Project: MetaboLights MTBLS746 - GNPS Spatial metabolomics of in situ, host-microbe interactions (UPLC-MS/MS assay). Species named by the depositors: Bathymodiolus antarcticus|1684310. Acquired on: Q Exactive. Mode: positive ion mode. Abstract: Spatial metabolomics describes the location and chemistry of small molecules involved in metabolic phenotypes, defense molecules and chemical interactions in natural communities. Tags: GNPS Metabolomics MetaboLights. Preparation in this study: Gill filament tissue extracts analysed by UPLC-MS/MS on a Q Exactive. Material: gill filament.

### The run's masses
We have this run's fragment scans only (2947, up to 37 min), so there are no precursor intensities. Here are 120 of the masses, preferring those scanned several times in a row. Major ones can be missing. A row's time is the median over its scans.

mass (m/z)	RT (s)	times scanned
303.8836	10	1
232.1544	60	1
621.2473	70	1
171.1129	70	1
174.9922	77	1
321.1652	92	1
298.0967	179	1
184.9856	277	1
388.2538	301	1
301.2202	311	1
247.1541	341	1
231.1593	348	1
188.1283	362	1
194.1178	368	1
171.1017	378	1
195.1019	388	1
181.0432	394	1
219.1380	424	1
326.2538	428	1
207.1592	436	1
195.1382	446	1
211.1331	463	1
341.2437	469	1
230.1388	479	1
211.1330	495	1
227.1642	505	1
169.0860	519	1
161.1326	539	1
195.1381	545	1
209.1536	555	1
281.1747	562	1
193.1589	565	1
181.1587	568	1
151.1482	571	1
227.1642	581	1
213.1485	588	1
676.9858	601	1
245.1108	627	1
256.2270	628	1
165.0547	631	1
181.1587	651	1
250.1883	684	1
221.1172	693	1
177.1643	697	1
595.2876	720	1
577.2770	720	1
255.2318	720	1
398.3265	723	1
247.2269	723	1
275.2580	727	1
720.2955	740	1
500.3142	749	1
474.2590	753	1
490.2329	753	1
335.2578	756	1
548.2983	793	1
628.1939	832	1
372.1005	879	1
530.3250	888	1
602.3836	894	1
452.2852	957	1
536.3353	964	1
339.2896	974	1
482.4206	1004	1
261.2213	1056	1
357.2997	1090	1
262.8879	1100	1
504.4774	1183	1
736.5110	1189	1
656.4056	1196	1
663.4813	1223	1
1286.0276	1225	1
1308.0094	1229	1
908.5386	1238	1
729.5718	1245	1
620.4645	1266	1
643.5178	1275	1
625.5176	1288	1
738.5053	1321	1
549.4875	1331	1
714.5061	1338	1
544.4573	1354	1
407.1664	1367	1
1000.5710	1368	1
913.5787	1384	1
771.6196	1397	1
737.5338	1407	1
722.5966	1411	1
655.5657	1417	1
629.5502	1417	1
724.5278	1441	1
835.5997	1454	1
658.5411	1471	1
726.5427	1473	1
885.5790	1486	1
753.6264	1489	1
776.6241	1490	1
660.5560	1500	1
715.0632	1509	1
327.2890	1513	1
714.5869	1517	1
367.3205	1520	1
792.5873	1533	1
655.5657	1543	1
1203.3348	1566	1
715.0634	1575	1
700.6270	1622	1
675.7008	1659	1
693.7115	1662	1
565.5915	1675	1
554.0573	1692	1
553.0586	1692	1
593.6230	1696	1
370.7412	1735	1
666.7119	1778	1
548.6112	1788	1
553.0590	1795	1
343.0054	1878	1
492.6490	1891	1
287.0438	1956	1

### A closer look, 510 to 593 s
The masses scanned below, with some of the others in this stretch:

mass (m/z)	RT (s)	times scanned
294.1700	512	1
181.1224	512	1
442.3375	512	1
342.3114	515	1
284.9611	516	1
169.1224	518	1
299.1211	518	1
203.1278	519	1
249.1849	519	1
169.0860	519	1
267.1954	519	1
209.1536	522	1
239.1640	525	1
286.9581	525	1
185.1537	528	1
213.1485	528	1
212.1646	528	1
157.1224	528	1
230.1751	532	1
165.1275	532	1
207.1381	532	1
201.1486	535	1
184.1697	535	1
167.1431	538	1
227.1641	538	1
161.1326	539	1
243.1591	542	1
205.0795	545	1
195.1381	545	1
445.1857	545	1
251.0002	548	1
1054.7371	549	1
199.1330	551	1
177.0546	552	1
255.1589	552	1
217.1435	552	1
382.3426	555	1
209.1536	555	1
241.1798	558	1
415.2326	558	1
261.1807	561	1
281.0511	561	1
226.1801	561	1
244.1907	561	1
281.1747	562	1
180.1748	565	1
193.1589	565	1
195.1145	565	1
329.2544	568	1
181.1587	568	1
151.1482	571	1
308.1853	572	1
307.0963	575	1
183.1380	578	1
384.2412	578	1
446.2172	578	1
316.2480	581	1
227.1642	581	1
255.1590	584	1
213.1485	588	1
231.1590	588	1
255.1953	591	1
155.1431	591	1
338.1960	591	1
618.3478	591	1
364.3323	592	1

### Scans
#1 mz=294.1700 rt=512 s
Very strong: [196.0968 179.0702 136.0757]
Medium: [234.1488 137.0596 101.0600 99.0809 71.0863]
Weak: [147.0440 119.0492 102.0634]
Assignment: The ion is C16H24NO4+. Class: Carboxylic acids and derivatives.
Annotated peaks:
  71.0863: C5H11+
  99.0809: C6H11O+
  101.0600: C5H9O2+
  136.0757: C8H10NO+
  137.0596: C8H9O2+
  179.0702: C10H11O3+
  196.0968: C10H14NO3+ loss of C6H10O
  234.1488: C14H20NO2+ loss of C2H4O2

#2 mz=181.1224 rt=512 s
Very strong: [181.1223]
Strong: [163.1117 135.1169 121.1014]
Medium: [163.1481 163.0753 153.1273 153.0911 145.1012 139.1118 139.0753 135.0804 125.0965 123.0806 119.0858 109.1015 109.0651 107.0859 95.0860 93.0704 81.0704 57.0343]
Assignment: Tentative: Dihydroactinidiolide (C11H16O2, [M+H]+), CC1(C)CCCC2(C)OC(=O)C=C12, or a close isomer. Class: Organoheterocyclic compounds / Benzofurans.
Annotated peaks:
  81.0704: C6H9+
  93.0704: C7H9+ loss of C4H8O2
  95.0860: C7H11+ loss of C4H6O2
  107.0859: C8H11+ loss of C3H6O2
  109.1015: C8H13+ loss of C3H4O2
  119.0858: C9H11+ loss of C2H6O2
  121.1014: C9H13+ loss of C2H4O2
  123.0806: C8H11O+ loss of C3H6O
  135.1169: C10H15+ loss of CH2O2
  139.0753: C8H11O2+ loss of C3H6
  145.1012: C11H13+ loss of 2 H2O
  153.1273: C10H17O+ loss of CO
  163.1117: C11H15O+ loss of H2O
  181.1223: C11H17O2+ precursor

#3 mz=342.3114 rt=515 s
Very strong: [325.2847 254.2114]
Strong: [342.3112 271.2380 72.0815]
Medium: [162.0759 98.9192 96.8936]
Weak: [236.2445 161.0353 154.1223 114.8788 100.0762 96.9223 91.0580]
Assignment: Ion C19H40N3O2+, likely [M+H]+ of C19H39N3O2; structure open.
Annotated peaks:
  72.0815: C4H10N+
  254.2114: C15H28NO2+ loss of C4H12N2
  271.2380: C15H31N2O2+ loss of C4H9N
  325.2847: C19H37N2O2+ loss of NH3
  342.3112: C19H40N3O2+ precursor

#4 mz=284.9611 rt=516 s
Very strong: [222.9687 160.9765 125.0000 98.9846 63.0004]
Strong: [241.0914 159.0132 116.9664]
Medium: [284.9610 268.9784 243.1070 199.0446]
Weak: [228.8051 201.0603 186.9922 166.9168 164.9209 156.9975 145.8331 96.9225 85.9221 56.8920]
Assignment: [M+H]+ of C6H12Cl3O4P. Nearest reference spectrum Tris(2-chloroethyl) phosphate, P(=O)(OCCCl)(OCCCl)OCCCl; the fit is partial, so an isomer is as likely. Belongs to Organic phosphoric acids and derivatives.
Annotated peaks:
  222.9687: C4H10Cl2O4P+ loss of C2H3Cl
  284.9610: C6H13Cl3O4P+ precursor

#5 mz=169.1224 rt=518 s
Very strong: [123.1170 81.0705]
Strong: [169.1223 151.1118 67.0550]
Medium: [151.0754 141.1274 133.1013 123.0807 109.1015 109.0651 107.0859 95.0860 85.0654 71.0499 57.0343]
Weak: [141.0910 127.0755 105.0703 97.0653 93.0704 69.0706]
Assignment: The ion is C10H17O2+.
Annotated peaks:
  57.0343: C3H5O+
  67.0550: C5H7+
  71.0499: C4H7O+ loss of C6H10O
  81.0705: C6H9+ loss of C4H8O2
  85.0654: C5H9O+ loss of C5H8O
  95.0860: C7H11+ loss of C3H6O2
  107.0859: C8H11+ loss of C2H6O2
  109.0651: C7H9O+ loss of C3H8O
  109.1015: C8H13+ loss of C2H4O2
  123.0807: C8H11O+ loss of C2H6O
  123.1170: C9H15+ loss of CH2O2
  133.1013: C10H13+ loss of 2 H2O
  141.1274: C9H17O+ loss of CO
  151.1118: C10H15O+ loss of H2O
  169.1223: C10H17O2+ precursor

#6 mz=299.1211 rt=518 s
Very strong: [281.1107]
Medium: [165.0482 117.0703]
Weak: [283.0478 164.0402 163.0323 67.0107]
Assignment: Formula only (level 4): C17H18N2OS, [M+H]+.
Annotated peaks:
  117.0703: C9H9+
  165.0482: C8H9N2S+
  281.1107: C17H17N2S+ loss of H2O

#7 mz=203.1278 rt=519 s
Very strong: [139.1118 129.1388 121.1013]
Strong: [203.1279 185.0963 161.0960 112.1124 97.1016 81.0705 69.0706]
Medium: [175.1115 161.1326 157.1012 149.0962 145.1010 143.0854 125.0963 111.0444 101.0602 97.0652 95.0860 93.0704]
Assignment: Ion C10H19O4+, likely [M+H]+ of C10H18O4; structure open.
Ranked candidates for C10H18O4 [M+H]+:
  0.19 Sebacic acid, O=C(O)CCCCCCCCC(=O)O
  0.81 none of these
Annotated peaks:
  69.0706: C5H9+
  81.0705: C6H9+
  93.0704: C7H9+
  95.0860: C7H11+
  97.0652: C6H9O+
  97.1016: C7H13+
  101.0602: C5H9O2+
  111.0444: C6H7O2+
  121.1013: C9H13+
  125.0963: C8H13O+ loss of C2H6O3
  139.1118: C9H15O+ loss of CH2O2 + H2O
  149.0962: C10H13O+ loss of 3 H2O
  203.1279: C10H19O4+ precursor

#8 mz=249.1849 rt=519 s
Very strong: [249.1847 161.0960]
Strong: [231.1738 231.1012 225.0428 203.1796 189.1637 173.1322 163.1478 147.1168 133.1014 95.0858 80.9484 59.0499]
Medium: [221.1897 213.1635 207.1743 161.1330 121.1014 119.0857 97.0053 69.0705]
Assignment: The ion is C16H25O2+.
Annotated peaks:
  59.0499: C3H7O+
  69.0705: C5H9+
  95.0858: C7H11+
  119.0857: C9H11+
  121.1014: C9H13+
  133.1014: C10H13+
  147.1168: C11H15+
  161.0960: C11H13O+ loss of C5H12O
  161.1330: C12H17+ loss of C4H8O2
  163.1478: C12H19+ loss of C4H6O2
  173.1322: C13H17+ loss of C3H8O2
  189.1637: C14H21+ loss of C2H4O2
  203.1796: C15H23+ loss of CH2O2
  207.1743: C14H23O+ loss of C2H2O
  213.1635: C16H21+ loss of 2 H2O
  249.1847: C16H25O2+ precursor

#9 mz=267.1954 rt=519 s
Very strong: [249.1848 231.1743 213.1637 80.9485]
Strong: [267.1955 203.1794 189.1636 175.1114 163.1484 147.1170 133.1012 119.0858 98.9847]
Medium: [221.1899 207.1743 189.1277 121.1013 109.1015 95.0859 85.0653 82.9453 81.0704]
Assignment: The ion is C16H27O3+.
Annotated peaks:
  81.0704: C6H9+
  85.0653: C5H9O+
  95.0859: C7H11+
  109.1015: C8H13+
  119.0858: C9H11+
  121.1013: C9H13+
  133.1012: C10H13+
  147.1170: C11H15+
  163.1484: C12H19+
  189.1277: C13H17O+
  189.1636: C14H21+ loss of C2H6O3
  203.1794: C15H23+ loss of CH2O2 + H2O
  207.1743: C14H23O+ loss of C2H4O2
  213.1637: C16H21+ loss of 3 H2O
  221.1899: C15H25O+ loss of CH2O2
  231.1743: C16H23O+ loss of 2 H2O
  249.1848: C16H25O2+ loss of H2O
  267.1955: C16H27O3+ precursor

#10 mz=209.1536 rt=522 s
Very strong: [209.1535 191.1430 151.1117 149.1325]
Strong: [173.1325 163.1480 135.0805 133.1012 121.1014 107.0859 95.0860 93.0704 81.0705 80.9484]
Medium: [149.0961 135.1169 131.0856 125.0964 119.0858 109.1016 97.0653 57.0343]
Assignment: The ion is C13H21O2+.
Annotated peaks:
  57.0343: C3H5O+
  81.0705: C6H9+
  93.0704: C7H9+
  95.0860: C7H11+
  97.0653: C6H9O+
  107.0859: C8H11+
  109.1016: C8H13+
  119.0858: C9H11+ loss of C4H10O2
  121.1014: C9H13+ loss of C4H8O2
  125.0964: C8H13O+ loss of C5H8O
  131.0856: C10H11+
  133.1012: C10H13+ loss of C3H8O2
  135.0805: C9H11O+ loss of C4H10O
  135.1169: C10H15+ loss of C3H6O2
  149.0961: C10H13O+ loss of C3H8O
  149.1325: C11H17+ loss of C2H4O2
  151.1117: C10H15O+ loss of C3H6O
  163.1480: C12H19+ loss of CH2O2
  173.1325: C13H17+ loss of 2 H2O
  191.1430: C13H19O+ loss of H2O
  209.1535: C13H21O2+ precursor

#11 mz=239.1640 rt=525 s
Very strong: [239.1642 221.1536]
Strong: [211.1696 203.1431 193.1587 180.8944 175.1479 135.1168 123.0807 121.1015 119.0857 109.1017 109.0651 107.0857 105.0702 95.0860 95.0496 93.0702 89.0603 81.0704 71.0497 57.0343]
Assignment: The ion is C14H23O3+.
Annotated peaks:
  57.0343: C3H5O+
  71.0497: C4H7O+
  81.0704: C6H9+
  93.0702: C7H9+
  95.0496: C6H7O+
  95.0860: C7H11+
  105.0702: C8H9+
  107.0857: C8H11+
  109.0651: C7H9O+
  109.1017: C8H13+
  119.0857: C9H11+
  121.1015: C9H13+
  123.0807: C8H11O+
  135.1168: C10H15+
  175.1479: C13H19+ loss of CH2O2 + H2O
  193.1587: C13H21O+ loss of CH2O2
  203.1431: C14H19O+ loss of 2 H2O
  211.1696: C13H23O2+ loss of CO
  221.1536: C14H21O2+ loss of H2O
  239.1642: C14H23O3+ precursor

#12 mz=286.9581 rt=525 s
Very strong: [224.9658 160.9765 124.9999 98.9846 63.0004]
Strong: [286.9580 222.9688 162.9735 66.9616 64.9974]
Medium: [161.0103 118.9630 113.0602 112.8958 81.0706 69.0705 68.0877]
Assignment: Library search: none. No formula scored well. Low-mass fragments fit 81.0706 C6H9+, 69.0705 C5H9+.

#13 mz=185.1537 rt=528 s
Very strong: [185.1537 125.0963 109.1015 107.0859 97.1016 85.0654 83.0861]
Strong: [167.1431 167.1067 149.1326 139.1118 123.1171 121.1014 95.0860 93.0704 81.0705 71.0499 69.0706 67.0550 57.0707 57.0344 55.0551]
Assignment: Ion C11H21O2+, likely [M+H]+ of C11H20O2; structure open.
Annotated peaks:
  55.0551: C4H7+
  57.0344: C3H5O+
  57.0707: C4H9+
  67.0550: C5H7+
  69.0706: C5H9+
  71.0499: C4H7O+
  81.0705: C6H9+
  83.0861: C6H11+
  85.0654: C5H9O+
  93.0704: C7H9+
  95.0860: C7H11+ loss of C4H10O2
  97.1016: C7H13+ loss of C4H8O2
  107.0859: C8H11+
  109.1015: C8H13+ loss of C3H8O2
  121.1014: C9H13+
  123.1171: C9H15+ loss of C2H6O2
  125.0963: C8H13O+ loss of C3H8O
  139.1118: C9H15O+ loss of C2H6O
  149.1326: C11H17+ loss of 2 H2O
  167.1431: C11H19O+ loss of H2O
  185.1537: C11H21O2+ precursor

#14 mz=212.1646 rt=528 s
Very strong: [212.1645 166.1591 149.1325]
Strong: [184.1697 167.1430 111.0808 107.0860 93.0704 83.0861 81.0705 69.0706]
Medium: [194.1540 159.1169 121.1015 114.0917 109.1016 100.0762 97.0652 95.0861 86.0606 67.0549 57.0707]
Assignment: The ion is C12H22NO2+.
Annotated peaks:
  57.0707: C4H9+
  67.0549: C5H7+
  69.0706: C5H9+
  81.0705: C6H9+
  83.0861: C6H11+
  86.0606: C4H8NO+
  93.0704: C7H9+
  95.0861: C7H11+
  97.0652: C6H9O+
  100.0762: C5H10NO+
  107.0860: C8H11+
  109.1016: C8H13+
  111.0808: C7H11O+
  114.0917: C6H12NO+ loss of C6H10O
  121.1015: C9H13+ loss of C3H9NO2
  149.1325: C11H17+ loss of CH5NO2
  159.1169: C12H15+ loss of 2 H2O + NH3
  166.1591: C11H20N+ loss of CH2O2
  167.1430: C11H19O+ loss of CH3NO
  184.1697: C11H22NO+ loss of CO
  194.1540: C12H20NO+ loss of H2O
  212.1645: C12H22NO2+ precursor

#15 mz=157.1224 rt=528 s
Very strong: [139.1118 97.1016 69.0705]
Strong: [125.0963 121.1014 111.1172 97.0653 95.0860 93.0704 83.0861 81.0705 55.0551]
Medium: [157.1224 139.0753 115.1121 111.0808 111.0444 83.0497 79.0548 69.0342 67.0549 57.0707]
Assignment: Ion C9H17O2+, likely [M+H]+ of C9H16O2; structure open. Class: Lactones.
Ranked candidates for C9H16O2 [M+H]+:
  0.28 Delta-nonalactone, CCCCC1CCCC(=O)O1
  0.14 -Nonanolactone, CCCCCC1CCC(=O)O1
  0.05 3-Methyl-4-octanolide, CCCCC1OC(=O)CC1C
  0.03 4-Hydroxynonenal, CCCCCC(O)C=CC=O
  0.50 none of these
Annotated peaks:
  55.0551: C4H7+
  57.0707: C4H9+
  67.0549: C5H7+ loss of C4H10O2
  69.0342: C4H5O+ loss of C5H12O
  69.0705: C5H9+ loss of C4H8O2
  79.0548: C6H7+
  81.0705: C6H9+ loss of C3H8O2
  83.0497: C5H7O+ loss of C4H10O
  83.0861: C6H11+ loss of C3H6O2
  93.0704: C7H9+
  95.0860: C7H11+ loss of C2H6O2
  97.0653: C6H9O+ loss of C3H8O
  97.1016: C7H13+ loss of C2H4O2
  111.0808: C7H11O+ loss of C2H6O
  111.1172: C8H15+ loss of CH2O2
  115.1121: C7H15O+ loss of C2H2O
  121.1014: C9H13+ loss of 2 H2O
  125.0963: C8H13O+ loss of CH4O
  139.1118: C9H15O+ loss of H2O
  157.1224: C9H17O2+ precursor

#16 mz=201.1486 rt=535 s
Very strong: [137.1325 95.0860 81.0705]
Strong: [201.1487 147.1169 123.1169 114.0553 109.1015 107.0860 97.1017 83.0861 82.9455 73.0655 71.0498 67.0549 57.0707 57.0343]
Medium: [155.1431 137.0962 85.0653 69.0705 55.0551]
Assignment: Ion C11H21O3+, likely [M+H]+ of C11H20O3; structure open.
Ranked candidates for C11H20O3 [M+H]+:
  0.26 9-acetyl pelargonic acid, CC(=O)CCCCCCCCC(=O)O
  0.74 none of these
Annotated peaks:
  55.0551: C4H7+
  57.0343: C3H5O+
  57.0707: C4H9+
  67.0549: C5H7+
  69.0705: C5H9+
  71.0498: C4H7O+
  73.0655: C4H9O+
  81.0705: C6H9+
  83.0861: C6H11+
  85.0653: C5H9O+
  95.0860: C7H11+
  97.1017: C7H13+
  107.0860: C8H11+
  109.1015: C8H13+ loss of C3H8O3
  123.1169: C9H15+ loss of C2H6O3
  137.0962: C9H13O+
  137.1325: C10H17+ loss of CH2O2 + H2O
  147.1169: C11H15+ loss of 3 H2O
  155.1431: C10H19O+ loss of CH2O2
  201.1487: C11H21O3+ precursor

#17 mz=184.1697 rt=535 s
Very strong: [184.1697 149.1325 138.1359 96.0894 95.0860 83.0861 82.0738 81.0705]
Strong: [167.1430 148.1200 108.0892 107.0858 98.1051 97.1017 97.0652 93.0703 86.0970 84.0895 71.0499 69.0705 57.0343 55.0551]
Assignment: Ion formula probably C11H22NO+.
Ranked candidates for C11H21NO [M+H]+:
  0.07 3-[(1S,3R)-2,2,3-trimethylcyclopentyl]propanamide, CC1CCC(CCC(N)=O)C1(C)C
  0.93 none of these
Annotated peaks:
  55.0551: C4H7+
  57.0343: C3H5O+
  69.0705: C5H9+
  71.0499: C4H7O+
  81.0705: C6H9+
  83.0861: C6H11+
  86.0970: C5H12N+ loss of C6H10O
  93.0703: C7H9+
  95.0860: C7H11+ loss of C4H11NO
  97.0652: C6H9O+ loss of C5H13N
  97.1017: C7H13+ loss of C4H9NO
  107.0858: C8H11+
  149.1325: C11H17+ loss of H2O + NH3
  167.1430: C11H19O+ loss of NH3
  184.1697: C11H22NO+ precursor

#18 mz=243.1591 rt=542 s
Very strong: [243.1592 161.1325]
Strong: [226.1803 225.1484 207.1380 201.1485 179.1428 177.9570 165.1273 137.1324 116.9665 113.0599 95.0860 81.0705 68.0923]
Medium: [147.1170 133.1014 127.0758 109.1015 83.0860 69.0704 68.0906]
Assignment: A weak lead: FA 13:2;O2, C13H22O4, [M+H]+.
Annotated peaks:
  69.0704: C5H9+
  81.0705: C6H9+
  83.0860: C6H11+
  95.0860: C7H11+
  109.1015: C8H13+
  113.0599: C6H9O2+
  127.0758: C7H11O2+
  133.1014: C10H13+
  137.1324: C10H17+
  147.1170: C11H15+
  161.1325: C12H17+
  165.1273: C11H17O+ loss of C2H6O3
  179.1428: C12H19O+ loss of CH2O2 + H2O
  201.1485: C11H21O3+ loss of C2H2O
  207.1380: C13H19O2+ loss of 2 H2O
  225.1484: C13H21O3+ loss of H2O
  243.1592: C13H23O4+ precursor

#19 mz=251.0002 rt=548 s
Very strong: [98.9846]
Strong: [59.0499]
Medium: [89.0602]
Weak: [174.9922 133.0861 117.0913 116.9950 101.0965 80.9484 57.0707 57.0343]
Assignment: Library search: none. No formula scored well.

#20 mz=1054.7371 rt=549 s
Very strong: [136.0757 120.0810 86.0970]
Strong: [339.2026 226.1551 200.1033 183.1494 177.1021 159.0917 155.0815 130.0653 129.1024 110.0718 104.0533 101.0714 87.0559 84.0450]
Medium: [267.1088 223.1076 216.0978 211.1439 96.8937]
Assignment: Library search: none. No formula scored well. Low-mass fragments fit 159.0917 C10H11N2+, 130.0653 C9H8N+, 129.1024 C6H13N2O+, 120.0810 C8H10N+, 110.0718 C5H8N3+, 101.0714 C4H9N2O+, 87.0559 C3H7N2O+, 86.0970 C5H12N+, 84.0450 C4H6NO+. Possible markers: 159.0917 (tryptophan immonium), 130.0653 (indole methylene), 120.0810 (phenylalanine immonium).

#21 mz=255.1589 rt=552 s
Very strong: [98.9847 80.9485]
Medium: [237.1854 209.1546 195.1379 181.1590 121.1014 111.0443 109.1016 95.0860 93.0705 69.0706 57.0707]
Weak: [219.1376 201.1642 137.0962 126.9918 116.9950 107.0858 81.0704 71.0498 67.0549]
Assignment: The ion is C14H23O4+. This scan alone may not settle the call. Much of the strong signal is not assigned to this ion.

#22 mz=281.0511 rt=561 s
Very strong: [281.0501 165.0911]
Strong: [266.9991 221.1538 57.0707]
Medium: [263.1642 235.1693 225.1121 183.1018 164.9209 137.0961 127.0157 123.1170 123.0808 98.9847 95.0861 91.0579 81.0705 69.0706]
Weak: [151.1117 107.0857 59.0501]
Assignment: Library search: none. No formula scored well. Low-mass fragments fit 69.0706 C5H9+, 57.0707 C4H9+.

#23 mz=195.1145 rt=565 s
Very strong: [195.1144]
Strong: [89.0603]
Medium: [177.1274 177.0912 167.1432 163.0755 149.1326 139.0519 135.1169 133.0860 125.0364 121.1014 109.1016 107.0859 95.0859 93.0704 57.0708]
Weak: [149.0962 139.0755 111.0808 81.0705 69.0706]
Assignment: Ion formula probably C8H20O3P+. This spectrum alone may not be enough to confirm it.

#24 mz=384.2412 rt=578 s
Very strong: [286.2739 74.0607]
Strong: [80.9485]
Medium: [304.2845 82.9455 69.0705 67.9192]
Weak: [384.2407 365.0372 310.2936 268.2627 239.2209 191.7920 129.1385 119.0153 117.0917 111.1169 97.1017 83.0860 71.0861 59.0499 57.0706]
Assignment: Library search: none. Formula candidates: C17H38NO6S+ 0.20. Low-mass fragments fit 74.0607 C3H8NO+, 69.0705 C5H9+.

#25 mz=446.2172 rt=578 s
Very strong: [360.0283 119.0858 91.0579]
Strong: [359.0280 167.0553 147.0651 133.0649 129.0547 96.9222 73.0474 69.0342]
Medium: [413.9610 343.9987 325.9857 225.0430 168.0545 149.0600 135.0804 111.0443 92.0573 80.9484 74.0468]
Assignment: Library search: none. No formula scored well. Low-mass fragments fit 129.0547 C6H9O3+, 119.0858 C9H11+, 111.0443 C6H7O2+, 69.0342 C4H5O+.

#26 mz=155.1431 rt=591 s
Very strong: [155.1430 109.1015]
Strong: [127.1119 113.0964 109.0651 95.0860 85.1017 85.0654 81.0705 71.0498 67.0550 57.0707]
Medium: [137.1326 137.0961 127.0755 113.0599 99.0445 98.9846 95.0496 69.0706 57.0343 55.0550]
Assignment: Ion C10H19O+, likely [M+H]+ of C10H18O; structure open.
Annotated peaks:
  55.0550: C4H7+
  57.0343: C3H5O+ loss of C7H14
  57.0707: C4H9+ loss of C6H10O
  67.0550: C5H7+ loss of C5H12O
  69.0706: C5H9+ loss of C5H10O
  71.0498: C4H7O+ loss of C6H12
  81.0705: C6H9+ loss of C4H10O
  85.0654: C5H9O+ loss of C5H10
  85.1017: C6H13+ loss of C4H6O
  95.0860: C7H11+ loss of C3H8O
  109.1015: C8H13+ loss of C2H6O
  113.0964: C7H13O+ loss of C3H6
  127.1119: C8H15O+ loss of C2H4
  137.1326: C10H17+ loss of H2O
  155.1430: C10H19O+ precursor

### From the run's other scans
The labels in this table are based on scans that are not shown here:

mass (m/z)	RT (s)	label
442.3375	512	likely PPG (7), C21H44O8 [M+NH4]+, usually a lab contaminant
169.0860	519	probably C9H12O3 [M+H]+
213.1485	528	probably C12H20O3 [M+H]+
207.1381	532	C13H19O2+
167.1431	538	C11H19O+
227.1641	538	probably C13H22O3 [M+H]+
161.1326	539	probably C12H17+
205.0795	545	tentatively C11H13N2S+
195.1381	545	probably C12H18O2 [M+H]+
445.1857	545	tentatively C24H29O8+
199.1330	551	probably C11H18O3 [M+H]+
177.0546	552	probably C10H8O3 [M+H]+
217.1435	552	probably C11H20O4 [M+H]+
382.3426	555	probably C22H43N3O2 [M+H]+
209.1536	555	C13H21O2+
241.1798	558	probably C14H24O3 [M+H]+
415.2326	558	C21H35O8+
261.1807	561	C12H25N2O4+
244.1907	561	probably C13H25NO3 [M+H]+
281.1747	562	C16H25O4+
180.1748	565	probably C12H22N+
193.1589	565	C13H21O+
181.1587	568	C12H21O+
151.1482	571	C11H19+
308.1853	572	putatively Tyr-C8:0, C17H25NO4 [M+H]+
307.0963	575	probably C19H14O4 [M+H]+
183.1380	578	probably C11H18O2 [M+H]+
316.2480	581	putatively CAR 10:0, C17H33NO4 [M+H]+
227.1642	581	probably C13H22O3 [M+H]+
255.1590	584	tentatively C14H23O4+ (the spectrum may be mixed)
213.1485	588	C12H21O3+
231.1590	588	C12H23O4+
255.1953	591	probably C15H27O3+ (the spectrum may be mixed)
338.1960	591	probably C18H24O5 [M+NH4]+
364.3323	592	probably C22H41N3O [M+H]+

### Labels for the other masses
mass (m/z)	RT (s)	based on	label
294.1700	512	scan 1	C16H24NO4+
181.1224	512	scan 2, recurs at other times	tentatively Dihydroactinidiolide or an isomer, C11H16O2 [M+H]+ (perhaps background, or a peak's tail)
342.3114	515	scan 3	probably C19H39N3O2 [M+H]+
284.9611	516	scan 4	tentatively Tris(2-chloroethyl) phosphate or an isomer, C6H12Cl3O4P [M+H]+, usually a lab contaminant
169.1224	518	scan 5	C10H17O2+
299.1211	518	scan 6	probably C17H18N2OS [M+H]+
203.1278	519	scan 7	probably C10H18O4 [M+H]+
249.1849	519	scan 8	C16H25O2+
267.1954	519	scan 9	C16H27O3+
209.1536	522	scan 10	C13H21O2+
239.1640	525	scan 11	C14H23O3+
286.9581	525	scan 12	no label
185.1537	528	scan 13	probably C11H20O2 [M+H]+
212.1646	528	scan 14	C12H22NO2+
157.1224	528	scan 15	probably C9H16O2 [M+H]+
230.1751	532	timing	probably [M+NH4]+ of the molecule that gives 213.1485 (C12H20O3)
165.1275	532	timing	probably [M+H-2H2O]+ of the molecule that gives 201.1486 (C11H20O3)
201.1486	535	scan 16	probably C11H20O3 [M+H]+
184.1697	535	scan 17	tentatively C11H22NO+
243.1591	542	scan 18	tentatively FA 13:2;O2, C13H22O4 [M+H]+
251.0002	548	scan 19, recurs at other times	no label (perhaps background, or a peak's tail)
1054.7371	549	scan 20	no label
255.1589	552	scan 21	probably C14H23O4+ (the spectrum may be mixed)
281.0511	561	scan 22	no label
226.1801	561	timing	probably [M+H-H2O]+ of the molecule that gives 244.1907 (C13H25NO3)
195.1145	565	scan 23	tentatively C8H20O3P+
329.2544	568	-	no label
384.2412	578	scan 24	no label
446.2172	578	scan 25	no label
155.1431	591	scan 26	probably C10H18O [M+H]+
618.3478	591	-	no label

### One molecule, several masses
- At 528 s, 2 masses probably come from one molecule, C12H20O3: 213.1485 [M+H]+ and 230.1751 [M+NH4]+.
- At 535 s, 2 masses probably come from one molecule, C11H20O3: 201.1486 [M+H]+ and 165.1275 [M+H-2H2O]+.
- At 561 s, 2 masses probably come from one molecule, C13H25NO3: 244.1907 [M+H]+ and 226.1801 [M+H-H2O]+.